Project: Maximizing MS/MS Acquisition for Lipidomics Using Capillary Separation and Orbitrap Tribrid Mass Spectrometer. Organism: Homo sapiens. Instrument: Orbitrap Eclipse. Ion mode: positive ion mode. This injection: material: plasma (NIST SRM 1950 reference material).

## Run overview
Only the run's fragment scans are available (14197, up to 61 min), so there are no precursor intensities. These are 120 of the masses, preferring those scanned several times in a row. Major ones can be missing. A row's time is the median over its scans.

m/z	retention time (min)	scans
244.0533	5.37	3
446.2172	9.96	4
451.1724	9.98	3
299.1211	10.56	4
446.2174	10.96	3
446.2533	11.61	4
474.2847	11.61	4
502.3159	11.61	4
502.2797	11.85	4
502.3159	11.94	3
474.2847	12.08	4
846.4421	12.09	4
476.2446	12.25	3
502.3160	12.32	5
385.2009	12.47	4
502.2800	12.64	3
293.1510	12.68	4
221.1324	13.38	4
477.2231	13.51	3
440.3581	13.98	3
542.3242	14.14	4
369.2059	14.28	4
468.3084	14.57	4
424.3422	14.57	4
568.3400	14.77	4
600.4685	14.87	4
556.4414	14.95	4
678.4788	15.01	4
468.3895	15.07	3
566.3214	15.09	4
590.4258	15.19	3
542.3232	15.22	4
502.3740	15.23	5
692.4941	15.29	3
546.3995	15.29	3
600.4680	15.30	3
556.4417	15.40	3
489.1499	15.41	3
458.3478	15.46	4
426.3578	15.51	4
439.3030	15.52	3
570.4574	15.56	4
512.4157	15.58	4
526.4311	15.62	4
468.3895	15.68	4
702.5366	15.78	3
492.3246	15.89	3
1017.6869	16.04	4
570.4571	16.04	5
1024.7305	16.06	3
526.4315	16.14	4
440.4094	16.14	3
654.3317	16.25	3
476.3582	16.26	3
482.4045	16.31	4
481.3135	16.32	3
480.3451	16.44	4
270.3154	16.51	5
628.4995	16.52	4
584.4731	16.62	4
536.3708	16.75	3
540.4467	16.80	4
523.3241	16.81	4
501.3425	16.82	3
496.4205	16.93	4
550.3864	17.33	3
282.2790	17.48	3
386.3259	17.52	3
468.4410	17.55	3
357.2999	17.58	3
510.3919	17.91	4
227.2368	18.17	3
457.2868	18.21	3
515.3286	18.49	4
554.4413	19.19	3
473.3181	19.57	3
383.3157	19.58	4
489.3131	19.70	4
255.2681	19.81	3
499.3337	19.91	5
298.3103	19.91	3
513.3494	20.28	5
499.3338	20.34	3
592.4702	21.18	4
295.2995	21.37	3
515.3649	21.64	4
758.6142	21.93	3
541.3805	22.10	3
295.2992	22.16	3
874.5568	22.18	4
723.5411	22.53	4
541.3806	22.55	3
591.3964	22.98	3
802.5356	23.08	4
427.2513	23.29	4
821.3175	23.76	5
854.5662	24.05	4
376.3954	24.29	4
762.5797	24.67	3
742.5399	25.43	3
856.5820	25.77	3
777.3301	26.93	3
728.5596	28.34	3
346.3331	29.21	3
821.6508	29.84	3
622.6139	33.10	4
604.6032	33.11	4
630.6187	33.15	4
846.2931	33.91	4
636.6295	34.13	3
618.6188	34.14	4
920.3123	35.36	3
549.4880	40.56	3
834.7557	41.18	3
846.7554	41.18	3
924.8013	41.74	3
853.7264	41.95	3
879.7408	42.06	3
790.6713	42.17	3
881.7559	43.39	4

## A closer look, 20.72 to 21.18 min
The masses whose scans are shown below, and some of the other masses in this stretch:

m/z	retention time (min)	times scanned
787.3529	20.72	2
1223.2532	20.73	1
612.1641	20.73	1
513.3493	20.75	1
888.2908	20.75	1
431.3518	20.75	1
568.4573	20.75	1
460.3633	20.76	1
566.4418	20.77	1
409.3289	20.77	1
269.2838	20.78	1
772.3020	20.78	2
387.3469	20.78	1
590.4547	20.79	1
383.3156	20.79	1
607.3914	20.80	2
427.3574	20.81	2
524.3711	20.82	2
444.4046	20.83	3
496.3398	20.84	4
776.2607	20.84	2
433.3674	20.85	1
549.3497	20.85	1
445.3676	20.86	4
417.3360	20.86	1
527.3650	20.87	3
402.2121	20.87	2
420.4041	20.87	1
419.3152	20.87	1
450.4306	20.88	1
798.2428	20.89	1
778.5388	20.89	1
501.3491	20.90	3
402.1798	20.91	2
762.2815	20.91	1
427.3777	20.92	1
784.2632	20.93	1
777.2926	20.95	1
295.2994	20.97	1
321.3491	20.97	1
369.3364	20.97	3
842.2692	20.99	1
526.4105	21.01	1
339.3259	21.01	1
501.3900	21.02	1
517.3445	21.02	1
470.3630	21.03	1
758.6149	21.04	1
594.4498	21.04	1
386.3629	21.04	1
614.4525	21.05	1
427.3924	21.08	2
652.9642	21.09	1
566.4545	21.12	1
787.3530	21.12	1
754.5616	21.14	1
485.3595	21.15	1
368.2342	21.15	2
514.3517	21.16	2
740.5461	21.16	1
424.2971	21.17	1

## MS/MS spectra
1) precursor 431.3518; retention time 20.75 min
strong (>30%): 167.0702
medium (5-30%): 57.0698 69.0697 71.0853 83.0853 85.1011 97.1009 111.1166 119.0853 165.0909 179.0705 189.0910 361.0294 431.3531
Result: Ion formula C28H47O3+; adduct and structure open.
Peak formulas, by exact mass: 431.3531: precursor | 189.0910: C12H13O2+ | 179.0705: C10H11O3+ | 167.0702: C9H11O3+ | 165.0909: C10H13O2+ | 119.0853: C9H11+ | 111.1166: C8H15+ | 97.1009: C7H13+ | 85.1011: C6H13+ | 83.0853: C6H11+ | 71.0853: C5H11+ | 69.0697: C5H9+ | 57.0698: C4H9+

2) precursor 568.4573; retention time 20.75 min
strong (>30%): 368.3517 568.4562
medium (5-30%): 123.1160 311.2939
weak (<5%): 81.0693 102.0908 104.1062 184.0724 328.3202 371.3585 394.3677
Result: Best ion formula, uncertain: C33H62NO6+.
Peak formulas, by exact mass: 568.4562: precursor | 368.3517: C23H46NO2+ | 311.2939: C20H39O2+ | 123.1160: C9H15+

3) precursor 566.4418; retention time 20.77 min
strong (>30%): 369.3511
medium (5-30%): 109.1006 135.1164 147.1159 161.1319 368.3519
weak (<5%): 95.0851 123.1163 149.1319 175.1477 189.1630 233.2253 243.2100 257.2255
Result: [M+NH4]+ of C33H56O6; a weak lead is cholesteryl galactoside, CC(C)CCCC(C)C1CCC2C3CC=C4CC(OC5OC(CO)C(O)C(O)C5O)CCC4(C)C3CCC12C or something close to it. Class: Steroids and steroid derivatives.
Structure candidates for C33H56O6 [M+NH4]+, most likely first: 0.40 cholesteryl galactoside, CC(C)CCCC(C)C1CCC2C3CC=C4CC(OC5OC(CO)C(O)C(O)C5O)CCC4(C)C3CCC12C | 0.04 CC(C)CCCC(C)C1CCC2C3CC=C4C(OC5OC(CO)C(O)C(O)C5O)CCCC4(C)C3CCC12C | 0.03 CC(C)CCCC(C)C1CCC2C3CC=C4CC(OCC(=O)OC(CO)(CO)CO)CCC4(C)C3CCC12C | 0.53 not listed
Peak formulas, by exact mass: 369.3511: C27H45+ loss of C6H15NO6 | 368.3519: C23H46NO2+ loss of C10H14O4 | 243.2100: C18H27+ | 233.2253: C17H29+ | 189.1630: C14H21+ | 175.1477: C13H19+ | 161.1319: C12H17+ | 149.1319: C11H17+ | 147.1159: C11H15+ | 135.1164: C10H15+ | 123.1163: C9H15+ | 109.1006: C8H13+ | 95.0851: C7H11+

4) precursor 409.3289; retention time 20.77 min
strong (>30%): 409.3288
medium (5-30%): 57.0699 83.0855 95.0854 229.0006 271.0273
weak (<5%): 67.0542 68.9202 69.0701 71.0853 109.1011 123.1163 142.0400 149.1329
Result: Ion formula C23H46NaO4+; adduct and structure open. Class: Glycerolipids. Another ion of the same compound would help confirm this.
Peak formulas, by exact mass: 409.3288: precursor | 149.1329: C11H17+ | 123.1163: C9H15+ | 109.1011: C8H13+ | 95.0854: C7H11+ | 83.0855: C6H11+ | 71.0853: C5H11+ | 69.0701: C5H9+ | 67.0542: C5H7+ | 57.0699: C4H9+

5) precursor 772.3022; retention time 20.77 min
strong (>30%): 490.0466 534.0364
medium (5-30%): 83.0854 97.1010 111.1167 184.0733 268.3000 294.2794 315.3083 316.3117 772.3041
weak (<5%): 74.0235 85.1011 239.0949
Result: By mass alone: 111.1167 C8H15+, 97.1010 C7H13+, 83.0854 C6H11+.

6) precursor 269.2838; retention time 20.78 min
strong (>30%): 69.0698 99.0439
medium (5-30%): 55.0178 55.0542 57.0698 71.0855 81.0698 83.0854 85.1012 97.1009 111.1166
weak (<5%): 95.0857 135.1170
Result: Best ion formula, uncertain: C18H37O+.

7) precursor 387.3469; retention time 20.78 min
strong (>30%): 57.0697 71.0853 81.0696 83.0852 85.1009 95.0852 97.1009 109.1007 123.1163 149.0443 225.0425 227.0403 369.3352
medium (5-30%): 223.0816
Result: Tentatively the lipid MG 20:0 (C23H46O4, [M+H]+).
Peak formulas, by exact mass: 369.3352: C23H45O3+ loss of H2O | 123.1163: C9H15+ | 109.1007: C8H13+ | 97.1009: C7H13+ | 95.0852: C7H11+ | 85.1009: C6H13+ | 83.0852: C6H11+ | 81.0696: C6H9+ | 71.0853: C5H11+ | 57.0697: C4H9+

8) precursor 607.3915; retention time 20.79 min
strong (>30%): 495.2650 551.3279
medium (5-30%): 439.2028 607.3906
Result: Ion C38H56O4P+, likely [M+H]+ of C38H55O4P; structure open. Class: Organic phosphoric acids and derivatives.
Structure candidates for C38H55O4P [M+H]+, most likely first: 0.16 CC(C)(C)c1ccc(OP(=O)(Oc2ccc(C(C)(C)C)cc2C(C)(C)C)Oc2ccc(C(C)(C)C)cc2C(C)(C)C)cc1 (in silico) | 0.04 (2-tert-butylphenyl) bis(2,4-ditert-butylphenyl) phosphate, CC(C)(C)c1ccc(OP(=O)(Oc2ccccc2C(C)(C)C)Oc2ccc(C(C)(C)C)cc2C(C)(C)C)c(C(C)(C)C)c1 | 0.80 not listed
Peak formulas, by exact mass: 607.3906: precursor | 551.3279: C34H48O4P+ loss of C4H8 | 495.2650: C30H40O4P+ loss of C8H16 | 439.2028: C26H32O4P+ loss of C12H24

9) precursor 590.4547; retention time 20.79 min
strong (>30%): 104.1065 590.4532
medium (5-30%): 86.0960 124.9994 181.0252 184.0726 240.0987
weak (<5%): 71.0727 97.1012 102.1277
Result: Ion formula C32H65NO6P+; adduct and structure open. Class: Glycerophospholipids.
Peak formulas, by exact mass: 590.4532: precursor | 240.0987: C8H19NO5P+ | 184.0726: C5H15NO4P+ | 181.0252: C5H10O5P+ | 124.9994: C2H6O4P+ | 104.1065: C5H14NO+ | 86.0960: C5H12N+

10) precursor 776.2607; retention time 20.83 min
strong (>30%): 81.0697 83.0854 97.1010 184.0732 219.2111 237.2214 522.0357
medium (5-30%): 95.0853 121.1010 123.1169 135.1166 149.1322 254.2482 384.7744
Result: By mass alone: 149.1322 C11H17+, 135.1166 C10H15+, 123.1169 C9H15+, 121.1010 C9H13+, 97.1010 C7H13+, 95.0853 C7H11+, 83.0854 C6H11+, 81.0697 C6H9+.

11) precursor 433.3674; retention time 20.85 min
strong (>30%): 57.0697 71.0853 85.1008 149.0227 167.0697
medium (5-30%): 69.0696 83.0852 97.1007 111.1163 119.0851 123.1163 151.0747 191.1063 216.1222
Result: Ion formula C28H49O3+; adduct and structure open. Class: Prenol lipids.
Structure candidates for C28H48O3 [M+H]+, most likely first: 0.11 beta-Tocopheryl quinone, CC1=CC(=O)C(C)=C(CCC(C)(O)CCCC(C)CCCC(C)CCCC(C)C)C1=O | 0.11 CC1=C(C)C2(O)OC(C)(CCCC(C)CCCC(C)CCCC(C)C)CCC2=CC1=O | 0.06 gamma-tocopherylquinone, CC1=C(C)C(=O)C(CCC(C)(O)CCCC(C)CCCC(C)CCCC(C)C)=CC1=O | 0.72 not listed
Peak formulas, by exact mass: 191.1063: C12H15O2+ | 167.0697: C9H11O3+ | 151.0747: C9H11O2+ | 123.1163: C9H15+ | 119.0851: C9H11+ | 111.1163: C8H15+ | 97.1007: C7H13+ | 85.1008: C6H13+ | 83.0852: C6H11+ | 71.0853: C5H11+ | 69.0696: C5H9+ | 57.0697: C4H9+

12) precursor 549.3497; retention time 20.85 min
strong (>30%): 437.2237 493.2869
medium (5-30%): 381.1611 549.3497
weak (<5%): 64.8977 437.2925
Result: Best ion formula, uncertain: C35H50O3P+.
Peak formulas, by exact mass: 549.3497: precursor | 493.2869: C31H42O3P+ loss of C4H8 | 437.2237: C27H34O3P+ loss of C8H16 | 381.1611: C23H26O3P+ loss of C12H24

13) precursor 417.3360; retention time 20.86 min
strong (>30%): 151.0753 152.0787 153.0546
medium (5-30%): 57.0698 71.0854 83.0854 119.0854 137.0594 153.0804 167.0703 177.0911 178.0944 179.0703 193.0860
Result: Best ion formula, uncertain: C27H45O3+.
Peak formulas, by exact mass: 193.0860: C11H13O3+ | 179.0703: C10H11O3+ | 177.0911: C11H13O2+ | 167.0703: C9H11O3+ | 153.0546: C8H9O3+ | 151.0753: C9H11O2+ | 137.0594: C8H9O2+ | 119.0854: C9H11+ | 83.0854: C6H11+ | 71.0854: C5H11+ | 57.0698: C4H9+

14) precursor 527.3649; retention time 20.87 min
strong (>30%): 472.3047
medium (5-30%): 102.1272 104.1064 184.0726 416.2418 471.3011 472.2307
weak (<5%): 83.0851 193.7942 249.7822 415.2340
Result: Best ion formula, uncertain: C33H52O3P+. A better scan would help confirm this. Some main peaks are unassigned, so the spectrum may be mixed.

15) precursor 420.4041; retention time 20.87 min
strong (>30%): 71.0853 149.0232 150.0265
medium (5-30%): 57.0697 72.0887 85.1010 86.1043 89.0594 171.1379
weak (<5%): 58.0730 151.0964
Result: Ion C24H54NO4+, likely [M+NH4]+ of C24H50O4; structure open.

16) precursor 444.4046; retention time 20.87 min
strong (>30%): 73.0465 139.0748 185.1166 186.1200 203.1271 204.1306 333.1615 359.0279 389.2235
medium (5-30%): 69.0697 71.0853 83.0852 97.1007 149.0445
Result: Ion C26H54NO4+, likely [M+NH4]+ of C26H50O4; structure open. A better scan would help confirm this.
Structure candidates for C26H50O4 [M+NH4]+, most likely first: 0.20 bis (2ethylhexyl) sebacate, CCCCC(CC)COC(=O)CCCCCCCCC(=O)OCC(CC)CCCC | 0.08 Dioctyl sebacate, CCCCCCCCOC(=O)CCCCCCCCC(=O)OCCCCCCCC | 0.72 not listed
Peak formulas, by exact mass: 203.1271: C10H19O4+ | 185.1166: C10H17O3+ | 139.0748: C8H11O2+ | 97.1007: C7H13+ | 83.0852: C6H11+ | 71.0853: C5H11+ | 69.0697: C5H9+

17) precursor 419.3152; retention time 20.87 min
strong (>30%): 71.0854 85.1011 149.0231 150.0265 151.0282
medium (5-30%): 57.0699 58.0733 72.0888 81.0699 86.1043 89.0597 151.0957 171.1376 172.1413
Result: By mass alone: 171.1376 C10H19O2+, 89.0597 C4H9O2+, 85.1011 C6H13+, 81.0699 C6H9+, 71.0854 C5H11+, 57.0699 C4H9+.

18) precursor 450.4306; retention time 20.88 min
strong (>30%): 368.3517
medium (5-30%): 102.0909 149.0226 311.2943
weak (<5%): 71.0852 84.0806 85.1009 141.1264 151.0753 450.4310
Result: Ion formula C29H56NO2+; adduct and structure open.
Peak formulas, by exact mass: 450.4310: precursor | 368.3517: C23H46NO2+ loss of C6H10 | 311.2943: C20H39O2+ loss of C9H17N | 102.0909: C5H12NO+ | 71.0852: C5H11+

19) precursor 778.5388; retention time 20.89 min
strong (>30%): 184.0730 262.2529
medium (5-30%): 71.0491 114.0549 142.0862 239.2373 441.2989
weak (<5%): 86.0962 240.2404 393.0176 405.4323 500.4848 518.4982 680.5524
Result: [M+H]+ of PC 36:6, C44H76NO8P (rule-based lipid annotation).
Peak formulas, by exact mass: 441.2989: C28H41O4+ | 262.2529: C18H32N+ | 184.0730: C5H15NO4P+ | 142.0862: C7H12NO2+ | 114.0549: C5H8NO2+ | 71.0491: C4H7O+

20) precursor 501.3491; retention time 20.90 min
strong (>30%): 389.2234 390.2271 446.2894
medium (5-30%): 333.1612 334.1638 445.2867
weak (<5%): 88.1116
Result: Ion formula C31H50O3P+; adduct and structure open. A better scan would help confirm this. Some main peaks are unassigned, so the spectrum may be mixed.

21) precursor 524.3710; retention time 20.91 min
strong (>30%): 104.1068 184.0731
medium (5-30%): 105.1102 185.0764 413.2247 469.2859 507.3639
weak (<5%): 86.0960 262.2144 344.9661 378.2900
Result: LPC 18:0, C26H54NO7P, [M+H]+; lysophosphatidylcholine by its class-specific fragments.
Peak formulas, by exact mass: 184.0731: C5H15NO4P+ | 104.1068: C5H14NO+

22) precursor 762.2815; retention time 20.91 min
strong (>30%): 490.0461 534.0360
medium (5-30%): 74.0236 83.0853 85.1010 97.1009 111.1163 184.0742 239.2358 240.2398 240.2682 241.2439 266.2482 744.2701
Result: Best ion formula, uncertain: C33H48NO19+. A better scan would help confirm this.
Peak formulas, by exact mass: 744.2701: C33H46NO18+ loss of H2O | 534.0360: C18H16NO18+ | 490.0461: C17H16NO16+ | 240.2682: C16H34N+ | 239.2358: C16H31O+ | 111.1163: C8H15+ | 97.1009: C7H13+ | 85.1010: C6H13+ | 83.0853: C6H11+

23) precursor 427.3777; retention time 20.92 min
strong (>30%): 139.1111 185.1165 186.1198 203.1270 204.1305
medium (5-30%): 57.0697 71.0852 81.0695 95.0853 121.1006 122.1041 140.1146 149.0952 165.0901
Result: Ion C26H51O4+, likely [M+H]+ of C26H50O4; structure open. Class: Fatty Acyls.
Structure candidates for C26H50O4 [M+H]+, most likely first: 0.10 bis (2ethylhexyl) sebacate, CCCCC(CC)COC(=O)CCCCCCCCC(=O)OCC(CC)CCCC | 0.10 Dioctyl sebacate, CCCCCCCCOC(=O)CCCCCCCCC(=O)OCCCCCCCC | 0.03 bis(6-methylheptyl) decanedioate, CC(C)CCCCCOC(=O)CCCCCCCCC(=O)OCCCCCC(C)C | 0.77 not listed
Peak formulas, by exact mass: 203.1270: C10H19O4+ | 185.1165: C10H17O3+ | 165.0901: C10H13O2+ | 149.0952: C10H13O+ | 139.1111: C9H15O+ | 121.1006: C9H13+ | 95.0853: C7H11+ | 81.0695: C6H9+ | 71.0852: C5H11+ | 57.0697: C4H9+

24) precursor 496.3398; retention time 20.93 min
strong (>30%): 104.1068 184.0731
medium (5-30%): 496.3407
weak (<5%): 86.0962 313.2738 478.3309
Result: Level 3: LPC 16:0 | C24H50NO7P | [M+H]+. The spectrum gives chain length, not branching or attachment site.
Peak formulas, by exact mass: 496.3407: precursor | 184.0731: C5H15NO4P+ | 104.1068: C5H14NO+ | 86.0962: C5H12N+

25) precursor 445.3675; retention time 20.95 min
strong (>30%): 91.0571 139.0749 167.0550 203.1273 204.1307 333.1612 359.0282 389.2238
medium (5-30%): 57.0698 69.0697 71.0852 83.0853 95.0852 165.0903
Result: Best ion formula, uncertain: C29H49O3+. A better scan would help confirm this. Some main peaks are unassigned, so the spectrum may be mixed.

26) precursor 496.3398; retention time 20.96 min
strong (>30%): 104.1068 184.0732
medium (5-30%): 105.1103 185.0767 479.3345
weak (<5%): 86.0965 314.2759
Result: Fragments are those of a lysophosphatidylcholine. Mass fits LPC 16:0, C24H50NO7P, as [M+H]+.
Peak formulas, by exact mass: 184.0732: C5H15NO4P+ | 104.1068: C5H14NO+ | 86.0965: C5H12N+

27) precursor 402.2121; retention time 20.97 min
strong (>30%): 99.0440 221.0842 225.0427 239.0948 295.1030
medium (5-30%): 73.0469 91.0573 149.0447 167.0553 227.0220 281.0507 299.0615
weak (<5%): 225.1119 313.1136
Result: Likely siloxane background ion.

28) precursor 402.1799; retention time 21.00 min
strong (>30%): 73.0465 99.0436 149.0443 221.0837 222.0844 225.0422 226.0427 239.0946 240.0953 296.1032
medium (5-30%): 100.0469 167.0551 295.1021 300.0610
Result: By mass alone: 149.0443 C5H9O5+, 99.0436 C5H7O2+.

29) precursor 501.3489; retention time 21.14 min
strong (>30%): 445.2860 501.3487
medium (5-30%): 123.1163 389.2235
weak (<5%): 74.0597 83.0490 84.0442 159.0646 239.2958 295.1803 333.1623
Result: Ion C31H50O3P+, likely [M+H]+ of C31H49O3P; structure open.
Peak formulas, by exact mass: 501.3487: precursor | 445.2860: C27H42O3P+ loss of C4H8 | 389.2235: C23H34O3P+ loss of C8H16 | 123.1163: C9H15+

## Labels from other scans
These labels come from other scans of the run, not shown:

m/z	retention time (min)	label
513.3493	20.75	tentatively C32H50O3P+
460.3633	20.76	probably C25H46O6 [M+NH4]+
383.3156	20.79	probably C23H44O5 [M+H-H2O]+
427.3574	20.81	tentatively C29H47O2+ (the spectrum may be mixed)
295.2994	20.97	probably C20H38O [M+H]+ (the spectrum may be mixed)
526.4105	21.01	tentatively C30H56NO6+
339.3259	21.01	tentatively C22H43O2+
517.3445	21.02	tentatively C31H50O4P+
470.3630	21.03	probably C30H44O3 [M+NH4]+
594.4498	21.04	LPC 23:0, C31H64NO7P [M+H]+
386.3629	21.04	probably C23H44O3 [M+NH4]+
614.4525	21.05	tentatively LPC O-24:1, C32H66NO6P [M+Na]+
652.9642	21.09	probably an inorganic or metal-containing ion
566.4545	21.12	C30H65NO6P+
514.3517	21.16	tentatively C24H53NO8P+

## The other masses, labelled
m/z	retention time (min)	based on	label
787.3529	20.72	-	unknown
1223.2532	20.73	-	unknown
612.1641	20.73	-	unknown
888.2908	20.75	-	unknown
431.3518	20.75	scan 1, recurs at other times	C28H47O3+ (perhaps background, or a peak's tail)
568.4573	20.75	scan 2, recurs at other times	tentatively C33H62NO6+ (perhaps background, or a peak's tail)
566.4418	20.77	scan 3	tentatively cholesteryl galactoside or an isomer, C33H56O6 [M+NH4]+
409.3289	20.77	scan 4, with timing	probably [M+Na]+ of the molecule that gives 387.3469 (tentatively MG 20:0)
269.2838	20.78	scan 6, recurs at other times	tentatively C18H37O+ (perhaps background, or a peak's tail)
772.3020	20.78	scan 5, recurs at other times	unknown (perhaps background, or a peak's tail)
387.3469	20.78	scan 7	tentatively MG 20:0, C23H46O4 [M+H]+
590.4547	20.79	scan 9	C32H65NO6P+
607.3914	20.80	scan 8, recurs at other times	probably C38H55O4P [M+H]+ (perhaps background, or a peak's tail)
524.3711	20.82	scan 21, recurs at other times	LPC 18:0, C26H54NO7P [M+H]+ (perhaps background, or a peak's tail)
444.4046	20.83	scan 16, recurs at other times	probably C26H50O4 [M+NH4]+ (perhaps background, or a peak's tail)
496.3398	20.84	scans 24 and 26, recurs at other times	LPC 16:0, C24H50NO7P [M+H]+ (perhaps background, or a peak's tail)
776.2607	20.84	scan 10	unknown
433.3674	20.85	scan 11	C28H49O3+
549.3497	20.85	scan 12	tentatively C35H50O3P+
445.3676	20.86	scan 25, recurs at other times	tentatively C29H49O3+ (the spectrum may be mixed) (perhaps background, or a peak's tail)
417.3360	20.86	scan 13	tentatively C27H45O3+
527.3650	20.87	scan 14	tentatively C33H52O3P+ (the spectrum may be mixed)
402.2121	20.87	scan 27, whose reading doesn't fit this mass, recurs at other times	unknown (perhaps background, or a peak's tail)
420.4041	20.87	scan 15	probably C24H50O4 [M+NH4]+
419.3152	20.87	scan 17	unknown
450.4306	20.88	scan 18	C29H56NO2+
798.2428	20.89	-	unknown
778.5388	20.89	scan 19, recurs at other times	PC 36:6, C44H76NO8P [M+H]+ (perhaps background, or a peak's tail)
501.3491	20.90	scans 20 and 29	probably C31H49O3P [M+H]+
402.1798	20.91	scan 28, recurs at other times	unknown (perhaps background, or a peak's tail)
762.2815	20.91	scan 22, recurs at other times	tentatively C33H48NO19+ (perhaps background, or a peak's tail)
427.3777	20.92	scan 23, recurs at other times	probably C26H50O4 [M+H]+ (perhaps background, or a peak's tail)
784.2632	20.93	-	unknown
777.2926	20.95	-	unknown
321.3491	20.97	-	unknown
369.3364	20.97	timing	probably [M+H]+ of the molecule that gives 386.3629 (C23H44O3)
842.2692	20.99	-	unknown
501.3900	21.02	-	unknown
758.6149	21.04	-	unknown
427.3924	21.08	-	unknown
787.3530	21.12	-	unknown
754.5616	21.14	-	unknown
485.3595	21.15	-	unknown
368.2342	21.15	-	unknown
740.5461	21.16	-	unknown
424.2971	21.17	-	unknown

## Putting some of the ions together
- At 20.78 min, 2 masses probably come from one molecule, tentatively MG 20:0 (C23H46O4): 387.3469 [M+H]+ and 409.3289 [M+Na]+.
- At 21.04 min, 2 masses probably come from one molecule, C23H44O3: 386.3629 [M+NH4]+ and 369.3364 [M+H]+.